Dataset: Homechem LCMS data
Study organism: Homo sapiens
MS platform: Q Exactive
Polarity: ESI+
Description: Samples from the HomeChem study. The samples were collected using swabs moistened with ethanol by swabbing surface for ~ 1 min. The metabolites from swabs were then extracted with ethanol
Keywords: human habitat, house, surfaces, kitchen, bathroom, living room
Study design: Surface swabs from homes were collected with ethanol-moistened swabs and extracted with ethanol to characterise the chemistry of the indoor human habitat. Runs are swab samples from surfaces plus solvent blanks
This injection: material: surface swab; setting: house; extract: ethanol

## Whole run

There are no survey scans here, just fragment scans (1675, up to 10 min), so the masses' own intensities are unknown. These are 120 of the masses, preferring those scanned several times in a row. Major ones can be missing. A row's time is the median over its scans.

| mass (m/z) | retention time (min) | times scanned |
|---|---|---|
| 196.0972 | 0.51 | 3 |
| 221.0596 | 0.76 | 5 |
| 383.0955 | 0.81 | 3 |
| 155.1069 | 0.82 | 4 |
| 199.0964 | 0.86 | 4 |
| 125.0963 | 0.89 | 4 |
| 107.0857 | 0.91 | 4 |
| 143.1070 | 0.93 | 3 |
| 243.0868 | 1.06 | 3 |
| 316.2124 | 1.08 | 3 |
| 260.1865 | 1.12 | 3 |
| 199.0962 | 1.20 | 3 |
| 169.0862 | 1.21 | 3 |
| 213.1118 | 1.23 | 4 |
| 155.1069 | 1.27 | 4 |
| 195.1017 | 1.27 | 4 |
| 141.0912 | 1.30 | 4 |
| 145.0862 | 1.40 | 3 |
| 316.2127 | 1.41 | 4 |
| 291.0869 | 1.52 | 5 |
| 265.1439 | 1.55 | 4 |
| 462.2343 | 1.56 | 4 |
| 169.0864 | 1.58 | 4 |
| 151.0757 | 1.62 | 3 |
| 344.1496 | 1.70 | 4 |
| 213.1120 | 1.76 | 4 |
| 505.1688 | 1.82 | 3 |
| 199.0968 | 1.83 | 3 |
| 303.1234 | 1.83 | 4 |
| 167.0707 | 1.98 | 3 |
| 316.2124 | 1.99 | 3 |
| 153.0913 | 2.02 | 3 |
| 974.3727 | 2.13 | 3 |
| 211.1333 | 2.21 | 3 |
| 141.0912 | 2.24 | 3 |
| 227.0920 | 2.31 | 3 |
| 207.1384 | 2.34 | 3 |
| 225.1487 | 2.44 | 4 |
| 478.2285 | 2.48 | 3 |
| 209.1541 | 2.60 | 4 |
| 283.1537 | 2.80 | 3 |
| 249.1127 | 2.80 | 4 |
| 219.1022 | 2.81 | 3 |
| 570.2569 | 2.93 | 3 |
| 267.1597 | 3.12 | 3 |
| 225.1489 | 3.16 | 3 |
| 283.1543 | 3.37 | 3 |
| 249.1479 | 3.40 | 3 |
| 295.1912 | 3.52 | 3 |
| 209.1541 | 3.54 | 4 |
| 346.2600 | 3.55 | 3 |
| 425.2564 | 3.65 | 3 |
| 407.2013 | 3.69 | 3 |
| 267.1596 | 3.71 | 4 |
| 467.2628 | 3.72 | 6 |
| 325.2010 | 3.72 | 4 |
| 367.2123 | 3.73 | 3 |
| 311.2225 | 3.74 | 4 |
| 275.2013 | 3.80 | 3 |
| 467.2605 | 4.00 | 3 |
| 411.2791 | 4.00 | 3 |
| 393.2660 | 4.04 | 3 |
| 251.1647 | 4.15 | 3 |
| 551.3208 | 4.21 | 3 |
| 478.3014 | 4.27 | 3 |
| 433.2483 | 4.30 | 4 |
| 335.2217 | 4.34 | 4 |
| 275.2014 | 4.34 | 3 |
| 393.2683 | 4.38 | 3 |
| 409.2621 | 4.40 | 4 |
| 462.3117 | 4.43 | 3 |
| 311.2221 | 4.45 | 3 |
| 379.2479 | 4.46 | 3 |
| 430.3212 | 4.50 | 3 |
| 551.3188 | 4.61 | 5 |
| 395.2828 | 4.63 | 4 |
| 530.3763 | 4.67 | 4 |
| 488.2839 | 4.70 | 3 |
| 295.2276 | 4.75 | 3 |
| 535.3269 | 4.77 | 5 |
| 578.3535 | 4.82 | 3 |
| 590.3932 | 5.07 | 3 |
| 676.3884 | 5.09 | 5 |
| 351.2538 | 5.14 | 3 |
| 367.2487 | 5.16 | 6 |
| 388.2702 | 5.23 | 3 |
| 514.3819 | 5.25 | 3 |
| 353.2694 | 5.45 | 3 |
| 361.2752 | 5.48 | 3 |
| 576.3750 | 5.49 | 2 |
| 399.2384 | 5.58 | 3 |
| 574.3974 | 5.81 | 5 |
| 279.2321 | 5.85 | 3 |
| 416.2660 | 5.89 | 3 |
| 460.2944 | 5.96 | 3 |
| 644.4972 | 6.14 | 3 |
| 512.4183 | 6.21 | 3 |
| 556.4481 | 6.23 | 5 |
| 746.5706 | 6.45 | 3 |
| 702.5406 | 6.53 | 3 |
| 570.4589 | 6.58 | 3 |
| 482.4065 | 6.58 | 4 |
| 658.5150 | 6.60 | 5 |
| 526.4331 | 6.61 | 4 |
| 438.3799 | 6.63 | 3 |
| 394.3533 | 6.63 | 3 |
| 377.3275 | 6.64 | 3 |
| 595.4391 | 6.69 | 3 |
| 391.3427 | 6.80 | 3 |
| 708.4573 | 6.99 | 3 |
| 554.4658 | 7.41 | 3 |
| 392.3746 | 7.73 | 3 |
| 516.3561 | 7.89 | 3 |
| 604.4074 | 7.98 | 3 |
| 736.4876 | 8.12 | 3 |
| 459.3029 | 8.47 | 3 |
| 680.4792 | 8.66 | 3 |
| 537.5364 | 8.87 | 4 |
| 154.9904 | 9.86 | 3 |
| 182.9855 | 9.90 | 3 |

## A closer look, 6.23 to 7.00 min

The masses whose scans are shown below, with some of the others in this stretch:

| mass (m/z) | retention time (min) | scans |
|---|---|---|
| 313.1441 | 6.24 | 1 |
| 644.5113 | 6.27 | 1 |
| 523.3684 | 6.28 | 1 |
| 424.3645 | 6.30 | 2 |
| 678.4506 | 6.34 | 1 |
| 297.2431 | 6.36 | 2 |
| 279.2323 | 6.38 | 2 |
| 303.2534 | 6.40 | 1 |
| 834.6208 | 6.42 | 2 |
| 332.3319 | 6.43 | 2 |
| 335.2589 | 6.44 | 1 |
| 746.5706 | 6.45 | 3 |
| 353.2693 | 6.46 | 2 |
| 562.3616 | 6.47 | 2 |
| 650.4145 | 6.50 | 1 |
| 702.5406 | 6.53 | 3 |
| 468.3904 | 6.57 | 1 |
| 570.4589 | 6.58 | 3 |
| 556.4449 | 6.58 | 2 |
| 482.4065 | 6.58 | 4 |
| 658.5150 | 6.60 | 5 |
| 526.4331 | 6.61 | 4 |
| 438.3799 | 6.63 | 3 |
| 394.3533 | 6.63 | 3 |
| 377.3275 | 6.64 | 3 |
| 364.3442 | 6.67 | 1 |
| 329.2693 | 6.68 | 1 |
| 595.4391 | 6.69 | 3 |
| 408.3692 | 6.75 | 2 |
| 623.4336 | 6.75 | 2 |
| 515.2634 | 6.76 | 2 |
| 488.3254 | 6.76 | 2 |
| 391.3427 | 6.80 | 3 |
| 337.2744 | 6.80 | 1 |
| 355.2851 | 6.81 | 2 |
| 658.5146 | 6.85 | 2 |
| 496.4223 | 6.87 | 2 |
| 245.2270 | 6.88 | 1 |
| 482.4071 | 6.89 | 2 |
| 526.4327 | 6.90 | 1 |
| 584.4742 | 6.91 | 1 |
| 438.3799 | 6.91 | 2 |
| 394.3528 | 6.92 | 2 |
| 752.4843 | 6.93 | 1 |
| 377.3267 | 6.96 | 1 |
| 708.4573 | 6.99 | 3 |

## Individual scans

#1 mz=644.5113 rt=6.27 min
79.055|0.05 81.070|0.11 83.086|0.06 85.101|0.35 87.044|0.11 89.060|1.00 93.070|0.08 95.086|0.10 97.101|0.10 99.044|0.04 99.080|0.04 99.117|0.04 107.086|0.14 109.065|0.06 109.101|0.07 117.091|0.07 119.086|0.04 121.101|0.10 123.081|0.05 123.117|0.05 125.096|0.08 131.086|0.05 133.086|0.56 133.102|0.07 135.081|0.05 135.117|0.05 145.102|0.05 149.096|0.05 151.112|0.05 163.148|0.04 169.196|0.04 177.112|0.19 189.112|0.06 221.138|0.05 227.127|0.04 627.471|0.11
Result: Ion formula probably C36H70NO8+.
Annotated peaks:
79.055 = C6H7+
81.070 = C6H9+
83.086 = C6H11+
85.101 = C6H13+
87.044 = C4H7O2+
93.070 = C7H9+
95.086 = C7H11+
97.101 = C7H13+
99.044 = C5H7O2+
99.080 = C6H11O+
99.117 = C7H15+
107.086 = C8H11+
109.065 = C7H9O+
109.101 = C8H13+
117.091 = C6H13O2+
119.086 = C9H11+
123.081 = C8H11O+
123.117 = C9H15+
131.086 = C10H11+
133.102 = C10H13+
135.117 = C10H15+
145.102 = C11H13+
149.096 = C10H13O+
151.112 = C10H15O+
163.148 = C12H19+
169.196 = C12H25+
189.112 = C9H17O4+
227.127 = C12H19O4+

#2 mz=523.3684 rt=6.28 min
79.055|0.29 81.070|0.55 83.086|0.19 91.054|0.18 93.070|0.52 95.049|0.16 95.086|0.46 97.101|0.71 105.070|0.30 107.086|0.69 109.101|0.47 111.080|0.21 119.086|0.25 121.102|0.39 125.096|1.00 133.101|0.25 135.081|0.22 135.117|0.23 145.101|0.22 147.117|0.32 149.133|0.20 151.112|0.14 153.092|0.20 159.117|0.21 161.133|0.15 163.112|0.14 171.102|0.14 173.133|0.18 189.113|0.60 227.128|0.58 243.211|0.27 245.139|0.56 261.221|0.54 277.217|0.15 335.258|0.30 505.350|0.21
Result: By mass alone: 173.133 C13H17+, 171.102 C9H15O3+, 161.133 C12H17+, 159.117 C12H15+, 149.133 C11H17+, 147.117 C11H15+, 145.101 C11H13+, 135.117 C10H15+, 133.101 C10H13+, 119.086 C9H11+, 109.101 C8H13+, 107.086 C8H11+, 105.070 C8H9+, 97.101 C7H13+, 95.086 C7H11+, 95.049 C6H7O+, 93.070 C7H9+, 91.054 C7H7+, 83.086 C6H11+, 81.070 C6H9+, 79.055 C6H7+. Often a marker: 91.054 (benzyl or tropylium); isomers are possible. Formula candidates: C27H55O7S+ 0.09.

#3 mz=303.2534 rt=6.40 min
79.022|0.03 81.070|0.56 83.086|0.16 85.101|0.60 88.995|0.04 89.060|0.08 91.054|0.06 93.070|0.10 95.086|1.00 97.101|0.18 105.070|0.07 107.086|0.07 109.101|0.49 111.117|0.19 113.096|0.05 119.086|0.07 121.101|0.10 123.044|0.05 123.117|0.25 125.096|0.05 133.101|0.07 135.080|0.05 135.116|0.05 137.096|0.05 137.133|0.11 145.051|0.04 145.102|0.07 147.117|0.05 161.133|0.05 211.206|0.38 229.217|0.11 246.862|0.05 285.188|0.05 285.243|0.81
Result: Tentative: MG 14:0 (C17H34O4, [M+H]+).
Annotated peaks:
81.070 = C6H9+
83.086 = C6H11+
85.101 = C6H13+
95.086 = C7H11+
97.101 = C7H13+
109.101 = C8H13+
111.117 = C8H15+
123.117 = C9H15+
137.133 = C10H17+
211.206 = C14H27O+ (loss of C3H8O3)
229.217 = C14H29O2+ (loss of C3H6O2)
285.243 = C17H33O3+ (loss of H2O)

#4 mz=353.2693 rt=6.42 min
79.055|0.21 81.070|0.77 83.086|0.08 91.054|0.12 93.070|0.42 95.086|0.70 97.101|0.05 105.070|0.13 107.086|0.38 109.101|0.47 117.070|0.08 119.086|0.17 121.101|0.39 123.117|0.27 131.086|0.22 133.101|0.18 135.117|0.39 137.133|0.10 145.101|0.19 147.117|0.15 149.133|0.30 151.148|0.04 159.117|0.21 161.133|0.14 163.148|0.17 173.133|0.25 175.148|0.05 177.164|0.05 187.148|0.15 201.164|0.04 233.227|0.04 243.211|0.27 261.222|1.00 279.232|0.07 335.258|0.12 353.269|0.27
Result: A weak lead: MG 18:3, C21H36O4, [M+H]+.
Annotated peaks:
79.055 = C6H7+
81.070 = C6H9+
83.086 = C6H11+
91.054 = C7H7+
93.070 = C7H9+
95.086 = C7H11+
97.101 = C7H13+
105.070 = C8H9+
107.086 = C8H11+
109.101 = C8H13+
117.070 = C9H9+
119.086 = C9H11+
123.117 = C9H15+
131.086 = C10H11+
133.101 = C10H13+
135.117 = C10H15+
137.133 = C10H17+
145.101 = C11H13+
147.117 = C11H15+
149.133 = C11H17+
159.117 = C12H15+
161.133 = C12H17+
163.148 = C12H19+
173.133 = C13H17+
175.148 = C13H19+
177.164 = C13H21+
187.148 = C14H19+
243.211 = C18H27+
261.222 = C18H29O+ (loss of C3H8O3)
279.232 = C18H31O2+ (loss of C3H6O2)
335.258 = C21H35O3+ (loss of H2O)
353.269 = C21H37O4+ precursor

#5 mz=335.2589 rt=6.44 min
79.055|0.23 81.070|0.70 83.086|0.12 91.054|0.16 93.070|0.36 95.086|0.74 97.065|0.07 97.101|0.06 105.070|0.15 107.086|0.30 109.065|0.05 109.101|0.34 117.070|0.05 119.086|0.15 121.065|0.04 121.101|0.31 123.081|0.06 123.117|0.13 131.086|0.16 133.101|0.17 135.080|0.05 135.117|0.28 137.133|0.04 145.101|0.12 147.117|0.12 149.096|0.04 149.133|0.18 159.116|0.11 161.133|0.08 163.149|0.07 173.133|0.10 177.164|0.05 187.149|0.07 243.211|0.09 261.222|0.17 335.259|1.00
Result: Comes out with scan 4, and the two masses fit one molecule, C21H36O4, as [M+H]+ there and [M+H-H2O]+ here. That would make the ion C21H35O3+.
Annotated peaks:
79.055 = C6H7+
81.070 = C6H9+
83.086 = C6H11+
91.054 = C7H7+
93.070 = C7H9+
95.086 = C7H11+
97.065 = C6H9O+
97.101 = C7H13+
105.070 = C8H9+
107.086 = C8H11+
109.065 = C7H9O+
109.101 = C8H13+
117.070 = C9H9+
119.086 = C9H11+
121.065 = C8H9O+
123.081 = C8H11O+
123.117 = C9H15+
131.086 = C10H11+
133.101 = C10H13+
135.117 = C10H15+
137.133 = C10H17+
145.101 = C11H13+
147.117 = C11H15+
149.096 = C10H13O+
149.133 = C11H17+
159.116 = C12H15+
161.133 = C12H17+
163.149 = C12H19+
173.133 = C13H17+
177.164 = C13H21+
187.149 = C14H19+
243.211 = C18H27+ (loss of C3H8O3)
261.222 = C18H29O+ (loss of C3H6O2)
335.259 = C21H35O3+ precursor

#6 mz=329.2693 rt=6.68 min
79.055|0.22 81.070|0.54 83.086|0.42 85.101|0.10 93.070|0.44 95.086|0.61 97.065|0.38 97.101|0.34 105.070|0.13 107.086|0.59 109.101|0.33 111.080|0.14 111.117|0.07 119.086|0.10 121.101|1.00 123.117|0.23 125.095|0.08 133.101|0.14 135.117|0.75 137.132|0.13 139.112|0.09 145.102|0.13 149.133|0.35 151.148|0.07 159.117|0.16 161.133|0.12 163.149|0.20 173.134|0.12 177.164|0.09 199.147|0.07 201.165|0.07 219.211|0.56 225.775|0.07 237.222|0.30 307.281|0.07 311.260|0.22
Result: C19H37O4+; most likely C19H36O4 as [M+H]+. No structure assigned.
Annotated peaks:
79.055 = C6H7+
81.070 = C6H9+
83.086 = C6H11+
85.101 = C6H13+
93.070 = C7H9+
95.086 = C7H11+
97.065 = C6H9O+
97.101 = C7H13+
105.070 = C8H9+
107.086 = C8H11+
109.101 = C8H13+
111.080 = C7H11O+
111.117 = C8H15+
119.086 = C9H11+
123.117 = C9H15+
133.101 = C10H13+
135.117 = C10H15+
137.132 = C10H17+
139.112 = C9H15O+
145.102 = C11H13+
149.133 = C11H17+
151.148 = C11H19+
159.117 = C12H15+
161.133 = C12H17+
163.149 = C12H19+
173.134 = C13H17+
177.164 = C13H21+
219.211 = C16H27+
237.222 = C16H29O+ (loss of C3H8O3)
311.260 = C19H35O3+ (loss of H2O)

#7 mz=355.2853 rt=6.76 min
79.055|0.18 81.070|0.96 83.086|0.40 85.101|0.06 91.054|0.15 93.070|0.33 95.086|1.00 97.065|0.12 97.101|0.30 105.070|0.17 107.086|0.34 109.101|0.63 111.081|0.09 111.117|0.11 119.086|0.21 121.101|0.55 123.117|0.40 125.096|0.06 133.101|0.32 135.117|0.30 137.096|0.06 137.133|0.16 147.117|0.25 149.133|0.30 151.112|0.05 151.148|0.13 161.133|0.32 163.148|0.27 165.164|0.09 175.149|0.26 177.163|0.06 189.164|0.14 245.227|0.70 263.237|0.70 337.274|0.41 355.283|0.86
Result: [M+H]+ of MG 18:2, C21H38O4; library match, given at the level the spectrum supports. The chain is known only by its carbons and double bonds.
Annotated peaks:
79.055 = C6H7+
81.070 = C6H9+
83.086 = C6H11+
85.101 = C6H13+
91.054 = C7H7+
93.070 = C7H9+
95.086 = C7H11+
97.065 = C6H9O+
97.101 = C7H13+
105.070 = C8H9+
107.086 = C8H11+
109.101 = C8H13+
111.081 = C7H11O+
111.117 = C8H15+
119.086 = C9H11+
123.117 = C9H15+
133.101 = C10H13+
135.117 = C10H15+
137.133 = C10H17+
147.117 = C11H15+
149.133 = C11H17+
151.112 = C10H15O+
151.148 = C11H19+
161.133 = C12H17+
163.148 = C12H19+
165.164 = C12H21+
175.149 = C13H19+
177.163 = C13H21+
189.164 = C14H21+
245.227 = C18H29+
263.237 = C18H31O+ (loss of C3H8O3)
337.274 = C21H37O3+ (loss of H2O)
355.283 = C21H39O4+ precursor

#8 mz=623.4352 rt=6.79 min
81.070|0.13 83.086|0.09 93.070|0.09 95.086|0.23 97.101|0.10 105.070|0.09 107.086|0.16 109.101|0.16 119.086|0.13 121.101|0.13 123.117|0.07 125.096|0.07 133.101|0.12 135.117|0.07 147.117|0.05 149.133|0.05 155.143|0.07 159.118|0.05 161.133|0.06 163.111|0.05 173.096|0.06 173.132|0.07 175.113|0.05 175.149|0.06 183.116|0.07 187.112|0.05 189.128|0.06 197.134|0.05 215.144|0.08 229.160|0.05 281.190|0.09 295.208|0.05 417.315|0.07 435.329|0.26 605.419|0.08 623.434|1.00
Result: Ion formula C39H59O6+; adduct and structure open.
Annotated peaks:
81.070 = C6H9+
83.086 = C6H11+
93.070 = C7H9+
95.086 = C7H11+
97.101 = C7H13+
105.070 = C8H9+
107.086 = C8H11+
109.101 = C8H13+
119.086 = C9H11+
123.117 = C9H15+
133.101 = C10H13+
135.117 = C10H15+
147.117 = C11H15+
149.133 = C11H17+
155.143 = C10H19O+
159.118 = C12H15+
161.133 = C12H17+
173.096 = C12H13O+
173.132 = C13H17+
175.113 = C12H15O+
175.149 = C13H19+
183.116 = C14H15+
187.112 = C13H15O+
189.128 = C13H17O+
197.134 = C15H17+
215.144 = C15H19O+
229.160 = C16H21O+
281.190 = C20H25O+
417.315 = C30H41O+
435.329 = C30H43O2+
605.419 = C39H57O5+ (loss of H2O)
623.434 = C39H59O6+ precursor

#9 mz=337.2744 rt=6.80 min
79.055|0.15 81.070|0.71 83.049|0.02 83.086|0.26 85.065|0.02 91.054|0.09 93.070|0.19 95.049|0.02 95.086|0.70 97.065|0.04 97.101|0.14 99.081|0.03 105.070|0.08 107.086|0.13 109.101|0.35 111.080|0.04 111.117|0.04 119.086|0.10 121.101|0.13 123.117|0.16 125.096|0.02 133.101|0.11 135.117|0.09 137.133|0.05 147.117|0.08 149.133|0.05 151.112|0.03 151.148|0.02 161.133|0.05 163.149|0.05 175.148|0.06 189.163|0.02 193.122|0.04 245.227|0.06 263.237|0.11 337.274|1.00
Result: Elutes with scan 7, and together they fit one molecule, C21H38O4, as [M+H]+ there and [M+H-H2O]+ here. The ion is then C21H37O3+.
Annotated peaks:
79.055 = C6H7+
81.070 = C6H9+
83.086 = C6H11+
91.054 = C7H7+
93.070 = C7H9+
95.086 = C7H11+
97.065 = C6H9O+
97.101 = C7H13+
99.081 = C6H11O+
105.070 = C8H9+
107.086 = C8H11+
109.101 = C8H13+
111.080 = C7H11O+
111.117 = C8H15+
119.086 = C9H11+
123.117 = C9H15+
133.101 = C10H13+
135.117 = C10H15+
137.133 = C10H17+
147.117 = C11H15+
149.133 = C11H17+
161.133 = C12H17+
163.149 = C12H19+
175.148 = C13H19+
193.122 = C12H17O2+
245.227 = C18H29+ (loss of C3H8O3)
263.237 = C18H31O+ (loss of C3H6O2)
337.274 = C21H37O3+ precursor

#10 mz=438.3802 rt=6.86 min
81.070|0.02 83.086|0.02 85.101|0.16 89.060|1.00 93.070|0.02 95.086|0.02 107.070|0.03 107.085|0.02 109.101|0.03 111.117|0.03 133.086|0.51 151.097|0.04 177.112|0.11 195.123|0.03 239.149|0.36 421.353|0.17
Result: C23H52NO6+; most likely C23H48O6 as [M+NH4]+. No structure assigned.
Annotated peaks:
85.101 = C6H13+
151.097 = C6H15O4+
239.149 = C10H23O6+
421.353 = C23H49O6+ (loss of NH3)

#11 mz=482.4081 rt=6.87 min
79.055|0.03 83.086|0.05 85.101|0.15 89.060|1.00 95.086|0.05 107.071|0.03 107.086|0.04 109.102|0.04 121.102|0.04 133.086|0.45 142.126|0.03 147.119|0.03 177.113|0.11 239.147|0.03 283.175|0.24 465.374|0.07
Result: C25H56NO7+; most likely C25H52O7 as [M+NH4]+. No structure assigned.
Annotated peaks:
83.086 = C6H11+
85.101 = C6H13+
95.086 = C7H11+
107.086 = C8H11+
283.175 = C12H27O7+

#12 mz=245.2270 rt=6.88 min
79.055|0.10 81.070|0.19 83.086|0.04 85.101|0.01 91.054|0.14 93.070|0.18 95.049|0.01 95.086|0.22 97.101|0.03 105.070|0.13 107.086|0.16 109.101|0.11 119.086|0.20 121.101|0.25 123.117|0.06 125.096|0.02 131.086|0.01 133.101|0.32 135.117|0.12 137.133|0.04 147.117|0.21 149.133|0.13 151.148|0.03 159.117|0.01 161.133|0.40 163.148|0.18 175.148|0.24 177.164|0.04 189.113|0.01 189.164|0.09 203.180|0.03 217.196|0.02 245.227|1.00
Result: Ion formula C18H29+; adduct and structure open.
Annotated peaks:
79.055 = C6H7+
81.070 = C6H9+
83.086 = C6H11+
91.054 = C7H7+
93.070 = C7H9+
95.086 = C7H11+
97.101 = C7H13+
105.070 = C8H9+
107.086 = C8H11+
109.101 = C8H13+
119.086 = C9H11+
123.117 = C9H15+
133.101 = C10H13+
135.117 = C10H15+
137.133 = C10H17+
147.117 = C11H15+ (loss of C7H14)
149.133 = C11H17+ (loss of C7H12)
151.148 = C11H19+ (loss of C7H10)
161.133 = C12H17+ (loss of C6H12)
163.148 = C12H19+ (loss of C6H10)
175.148 = C13H19+ (loss of C5H10)
177.164 = C13H21+ (loss of C5H8)
189.164 = C14H21+ (loss of C4H8)
203.180 = C15H23+ (loss of C3H6)
245.227 = C18H29+ precursor

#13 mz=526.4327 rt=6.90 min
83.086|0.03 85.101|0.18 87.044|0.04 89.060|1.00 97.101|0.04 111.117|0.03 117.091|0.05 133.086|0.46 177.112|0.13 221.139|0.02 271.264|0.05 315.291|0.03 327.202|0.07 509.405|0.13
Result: C27H60NO8+; most likely C27H56O8 as [M+NH4]+. No structure assigned.
Structure candidates for C27H56O8 [M+NH4]+, most likely first:
0.19 CCCCCCCCCCCCCOCCOCCOCCOCCOCCOCCOCCO
0.10 CCCCCCCCCCCC(C)OCCOCCOCCOCCOCCOCCOCCO (in silico)
0.71 something else
Annotated peaks:
85.101 = C6H13+
87.044 = C4H7O2+
117.091 = C6H13O2+
271.264 = C17H35O2+
327.202 = C14H31O8+
509.405 = C27H57O8+ (loss of NH3)

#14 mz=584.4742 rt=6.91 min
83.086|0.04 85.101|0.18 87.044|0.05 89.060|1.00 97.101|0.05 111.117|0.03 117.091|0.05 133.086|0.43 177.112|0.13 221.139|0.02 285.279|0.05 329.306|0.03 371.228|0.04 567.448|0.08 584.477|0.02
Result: Ion formula C30H66NO9+; adduct and structure open.
Annotated peaks:
83.086 = C6H11+
85.101 = C6H13+
87.044 = C4H7O2+
89.060 = C4H9O2+
97.101 = C7H13+
117.091 = C6H13O2+
133.086 = C6H13O3+
177.112 = C8H17O4+
285.279 = C18H37O2+
567.448 = C30H63O9+ (loss of NH3)
584.477 = C30H66NO9+ precursor

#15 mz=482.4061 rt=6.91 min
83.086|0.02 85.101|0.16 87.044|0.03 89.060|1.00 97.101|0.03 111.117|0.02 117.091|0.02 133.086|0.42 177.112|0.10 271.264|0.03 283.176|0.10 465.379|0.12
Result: C25H56NO7+; most likely C25H52O7 as [M+NH4]+. No structure assigned.
Annotated peaks:
85.101 = C6H13+
283.176 = C12H27O7+
465.379 = C25H53O7+ (loss of NH3)

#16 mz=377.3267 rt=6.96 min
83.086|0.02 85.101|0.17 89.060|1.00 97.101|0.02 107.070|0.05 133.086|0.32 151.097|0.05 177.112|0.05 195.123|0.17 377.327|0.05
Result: Ion formula C21H45O5+; adduct and structure open.
Annotated peaks:
85.101 = C6H13+
107.070 = C4H11O3+
151.097 = C6H15O4+
195.123 = C8H19O5+
377.327 = C21H45O5+ precursor

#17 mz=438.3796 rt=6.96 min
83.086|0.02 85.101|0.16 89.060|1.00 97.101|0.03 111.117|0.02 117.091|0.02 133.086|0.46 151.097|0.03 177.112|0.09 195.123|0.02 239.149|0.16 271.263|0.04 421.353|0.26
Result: C23H52NO6+; most likely C23H48O6 as [M+NH4]+. No structure assigned. Likely class: Organooxygen compounds.
Annotated peaks:
85.101 = C6H13+
239.149 = C10H23O6+
421.353 = C23H49O6+ (loss of NH3)

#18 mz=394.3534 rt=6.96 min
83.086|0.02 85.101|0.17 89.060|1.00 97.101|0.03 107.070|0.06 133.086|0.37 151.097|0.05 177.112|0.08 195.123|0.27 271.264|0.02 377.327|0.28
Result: C21H48NO5+; most likely C21H44O5 as [M+NH4]+. No structure assigned. Likely class: Organooxygen compounds.
Structure candidates for C21H44O5 [M+NH4]+, most likely first:
0.13 2-[2-[2-(2-tridecoxyethoxy)ethoxy]ethoxy]ethanol, CCCCCCCCCCCCCOCCOCCOCCOCCO
0.06 2-[2-[2-(2-tridecan-7-yloxyethoxy)ethoxy]ethoxy]ethanol, CCCCCCC(CCCCCC)OCCOCCOCCOCCO
0.04 CCCCCCCCCCCC(C)OCCOCCOCCOCCO (in silico)
0.77 something else
Annotated peaks:
85.101 = C6H13+
107.070 = C4H11O3+
151.097 = C6H15O4+
195.123 = C8H19O5+
377.327 = C21H45O5+ (loss of NH3)

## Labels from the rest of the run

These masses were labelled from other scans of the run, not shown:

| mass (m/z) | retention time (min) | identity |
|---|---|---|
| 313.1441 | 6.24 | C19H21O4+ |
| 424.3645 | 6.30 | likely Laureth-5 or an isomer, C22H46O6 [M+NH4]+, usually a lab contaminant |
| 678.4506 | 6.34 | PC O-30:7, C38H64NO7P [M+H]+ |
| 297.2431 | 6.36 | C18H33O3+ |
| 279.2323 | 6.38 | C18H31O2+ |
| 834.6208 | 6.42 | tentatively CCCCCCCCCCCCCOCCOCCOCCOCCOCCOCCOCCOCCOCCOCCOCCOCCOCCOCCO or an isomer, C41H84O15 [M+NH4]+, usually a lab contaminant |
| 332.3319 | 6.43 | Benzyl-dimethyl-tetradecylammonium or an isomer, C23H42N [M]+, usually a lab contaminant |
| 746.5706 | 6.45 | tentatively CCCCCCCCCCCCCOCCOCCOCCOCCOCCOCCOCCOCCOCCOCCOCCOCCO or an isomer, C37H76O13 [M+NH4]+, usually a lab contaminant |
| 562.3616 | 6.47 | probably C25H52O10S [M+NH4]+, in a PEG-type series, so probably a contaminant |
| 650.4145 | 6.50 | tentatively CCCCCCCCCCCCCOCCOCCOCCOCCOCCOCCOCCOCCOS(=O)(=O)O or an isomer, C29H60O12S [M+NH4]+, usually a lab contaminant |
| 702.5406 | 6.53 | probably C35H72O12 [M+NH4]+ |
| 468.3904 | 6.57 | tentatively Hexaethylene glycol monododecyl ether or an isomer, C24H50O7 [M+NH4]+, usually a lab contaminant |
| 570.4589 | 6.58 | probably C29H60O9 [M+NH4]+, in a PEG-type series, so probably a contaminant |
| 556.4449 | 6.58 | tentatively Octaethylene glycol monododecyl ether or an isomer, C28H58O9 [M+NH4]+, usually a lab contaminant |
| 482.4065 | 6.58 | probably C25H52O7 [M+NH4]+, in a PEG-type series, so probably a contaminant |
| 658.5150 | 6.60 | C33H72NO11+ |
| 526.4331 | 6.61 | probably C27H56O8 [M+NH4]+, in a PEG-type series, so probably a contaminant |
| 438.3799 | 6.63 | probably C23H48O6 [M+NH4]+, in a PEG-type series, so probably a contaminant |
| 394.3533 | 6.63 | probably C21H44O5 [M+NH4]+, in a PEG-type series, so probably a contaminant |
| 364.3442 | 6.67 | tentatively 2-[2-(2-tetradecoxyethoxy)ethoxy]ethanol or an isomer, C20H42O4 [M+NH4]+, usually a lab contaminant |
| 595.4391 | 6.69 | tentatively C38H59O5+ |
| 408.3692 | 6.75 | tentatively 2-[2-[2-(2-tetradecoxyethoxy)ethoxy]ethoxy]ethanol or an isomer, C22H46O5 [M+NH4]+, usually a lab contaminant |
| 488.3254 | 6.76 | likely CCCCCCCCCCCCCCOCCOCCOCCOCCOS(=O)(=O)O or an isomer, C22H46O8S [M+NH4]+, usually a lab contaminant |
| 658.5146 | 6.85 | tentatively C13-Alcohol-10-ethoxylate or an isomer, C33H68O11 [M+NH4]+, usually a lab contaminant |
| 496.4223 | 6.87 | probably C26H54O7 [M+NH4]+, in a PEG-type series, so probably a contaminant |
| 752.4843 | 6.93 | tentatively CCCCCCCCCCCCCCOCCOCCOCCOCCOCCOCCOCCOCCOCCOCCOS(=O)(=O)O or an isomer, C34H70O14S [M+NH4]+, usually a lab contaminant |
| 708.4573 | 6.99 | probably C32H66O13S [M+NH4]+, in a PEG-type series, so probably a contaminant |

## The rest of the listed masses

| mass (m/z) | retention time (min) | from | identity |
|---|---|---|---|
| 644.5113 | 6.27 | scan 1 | tentatively C36H70NO8+ |
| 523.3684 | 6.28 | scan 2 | no label |
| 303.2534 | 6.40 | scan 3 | tentatively MG 14:0 or an isomer, C17H34O4 [M+H]+ |
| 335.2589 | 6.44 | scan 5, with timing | probably [M+H-H2O]+ of the molecule that gives 353.2693 (tentatively MG 18:3) |
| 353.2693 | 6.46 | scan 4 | tentatively MG 18:3, C21H36O4 [M+H]+ |
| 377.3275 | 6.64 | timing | probably [M+H]+ of the molecule that gives 394.3533 (C21H44O5), in a PEG-type series, so probably a contaminant |
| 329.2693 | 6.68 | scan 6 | probably C19H36O4 [M+H]+ |
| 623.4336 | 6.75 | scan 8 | C39H59O6+ |
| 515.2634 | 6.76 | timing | probably [M+2Na-H]+ of the molecule that gives 488.3254 (likely CCCCCCCCCCCCCCOCCOCCOCCOCCOS(=O)(=O)O or an isomer), usually a lab contaminant |
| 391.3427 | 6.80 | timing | probably [M+H]+ of the molecule that gives 408.3692 (C22H46O5), usually a lab contaminant |
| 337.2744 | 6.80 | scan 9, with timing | probably [M+H-H2O]+ of the molecule that gives 355.2851 (putatively MG 18:2) |
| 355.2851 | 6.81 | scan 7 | putatively MG 18:2, C21H38O4 [M+H]+ |
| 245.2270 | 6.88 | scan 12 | C18H29+ |
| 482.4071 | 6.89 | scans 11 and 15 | probably C25H52O7 [M+NH4]+, in a PEG-type series, so probably a contaminant |
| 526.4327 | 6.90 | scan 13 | probably C27H56O8 [M+NH4]+, in a PEG-type series, so probably a contaminant |
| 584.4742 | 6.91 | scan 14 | C30H66NO9+, in a PEG-type series, so probably a contaminant |
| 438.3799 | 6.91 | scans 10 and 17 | probably C23H48O6 [M+NH4]+, in a PEG-type series, so probably a contaminant |
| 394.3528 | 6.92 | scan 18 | probably C21H44O5 [M+NH4]+, in a PEG-type series, so probably a contaminant |
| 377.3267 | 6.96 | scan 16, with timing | probably [M+H]+ of the molecule that gives 394.3528 (C21H44O5), in a PEG-type series, so probably a contaminant |

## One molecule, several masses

- At 6.46 min, 2 masses probably come from one molecule, tentatively MG 18:3 (C21H36O4): 353.2693 [M+H]+ and 335.2589 [M+H-H2O]+.
- At 6.63 min, 2 masses probably come from one molecule, C21H44O5, in a PEG-type series, so probably a contaminant: 394.3533 [M+NH4]+ and 377.3275 [M+H]+.
- At 6.75 min, 2 masses probably come from one molecule, tentatively 2-[2-[2-(2-tetradecoxyethoxy)ethoxy]ethoxy]ethanol or an isomer (C22H46O5), usually a lab contaminant: 408.3692 [M+NH4]+ and 391.3427 [M+H]+.
- At 6.76 min, 2 masses probably come from one molecule, likely CCCCCCCCCCCCCCOCCOCCOCCOCCOS(=O)(=O)O or an isomer (C22H46O8S), usually a lab contaminant: 488.3254 [M+NH4]+ and 515.2634 [M+2Na-H]+.
- At 6.81 min, 2 masses probably come from one molecule, putatively MG 18:2 (C21H38O4): 355.2851 [M+H]+ and 337.2744 [M+H-H2O]+.
- At 6.92 min, 2 masses probably come from one molecule, C21H44O5, in a PEG-type series, so probably a contaminant: 394.3528 [M+NH4]+ and 377.3267 [M+H]+.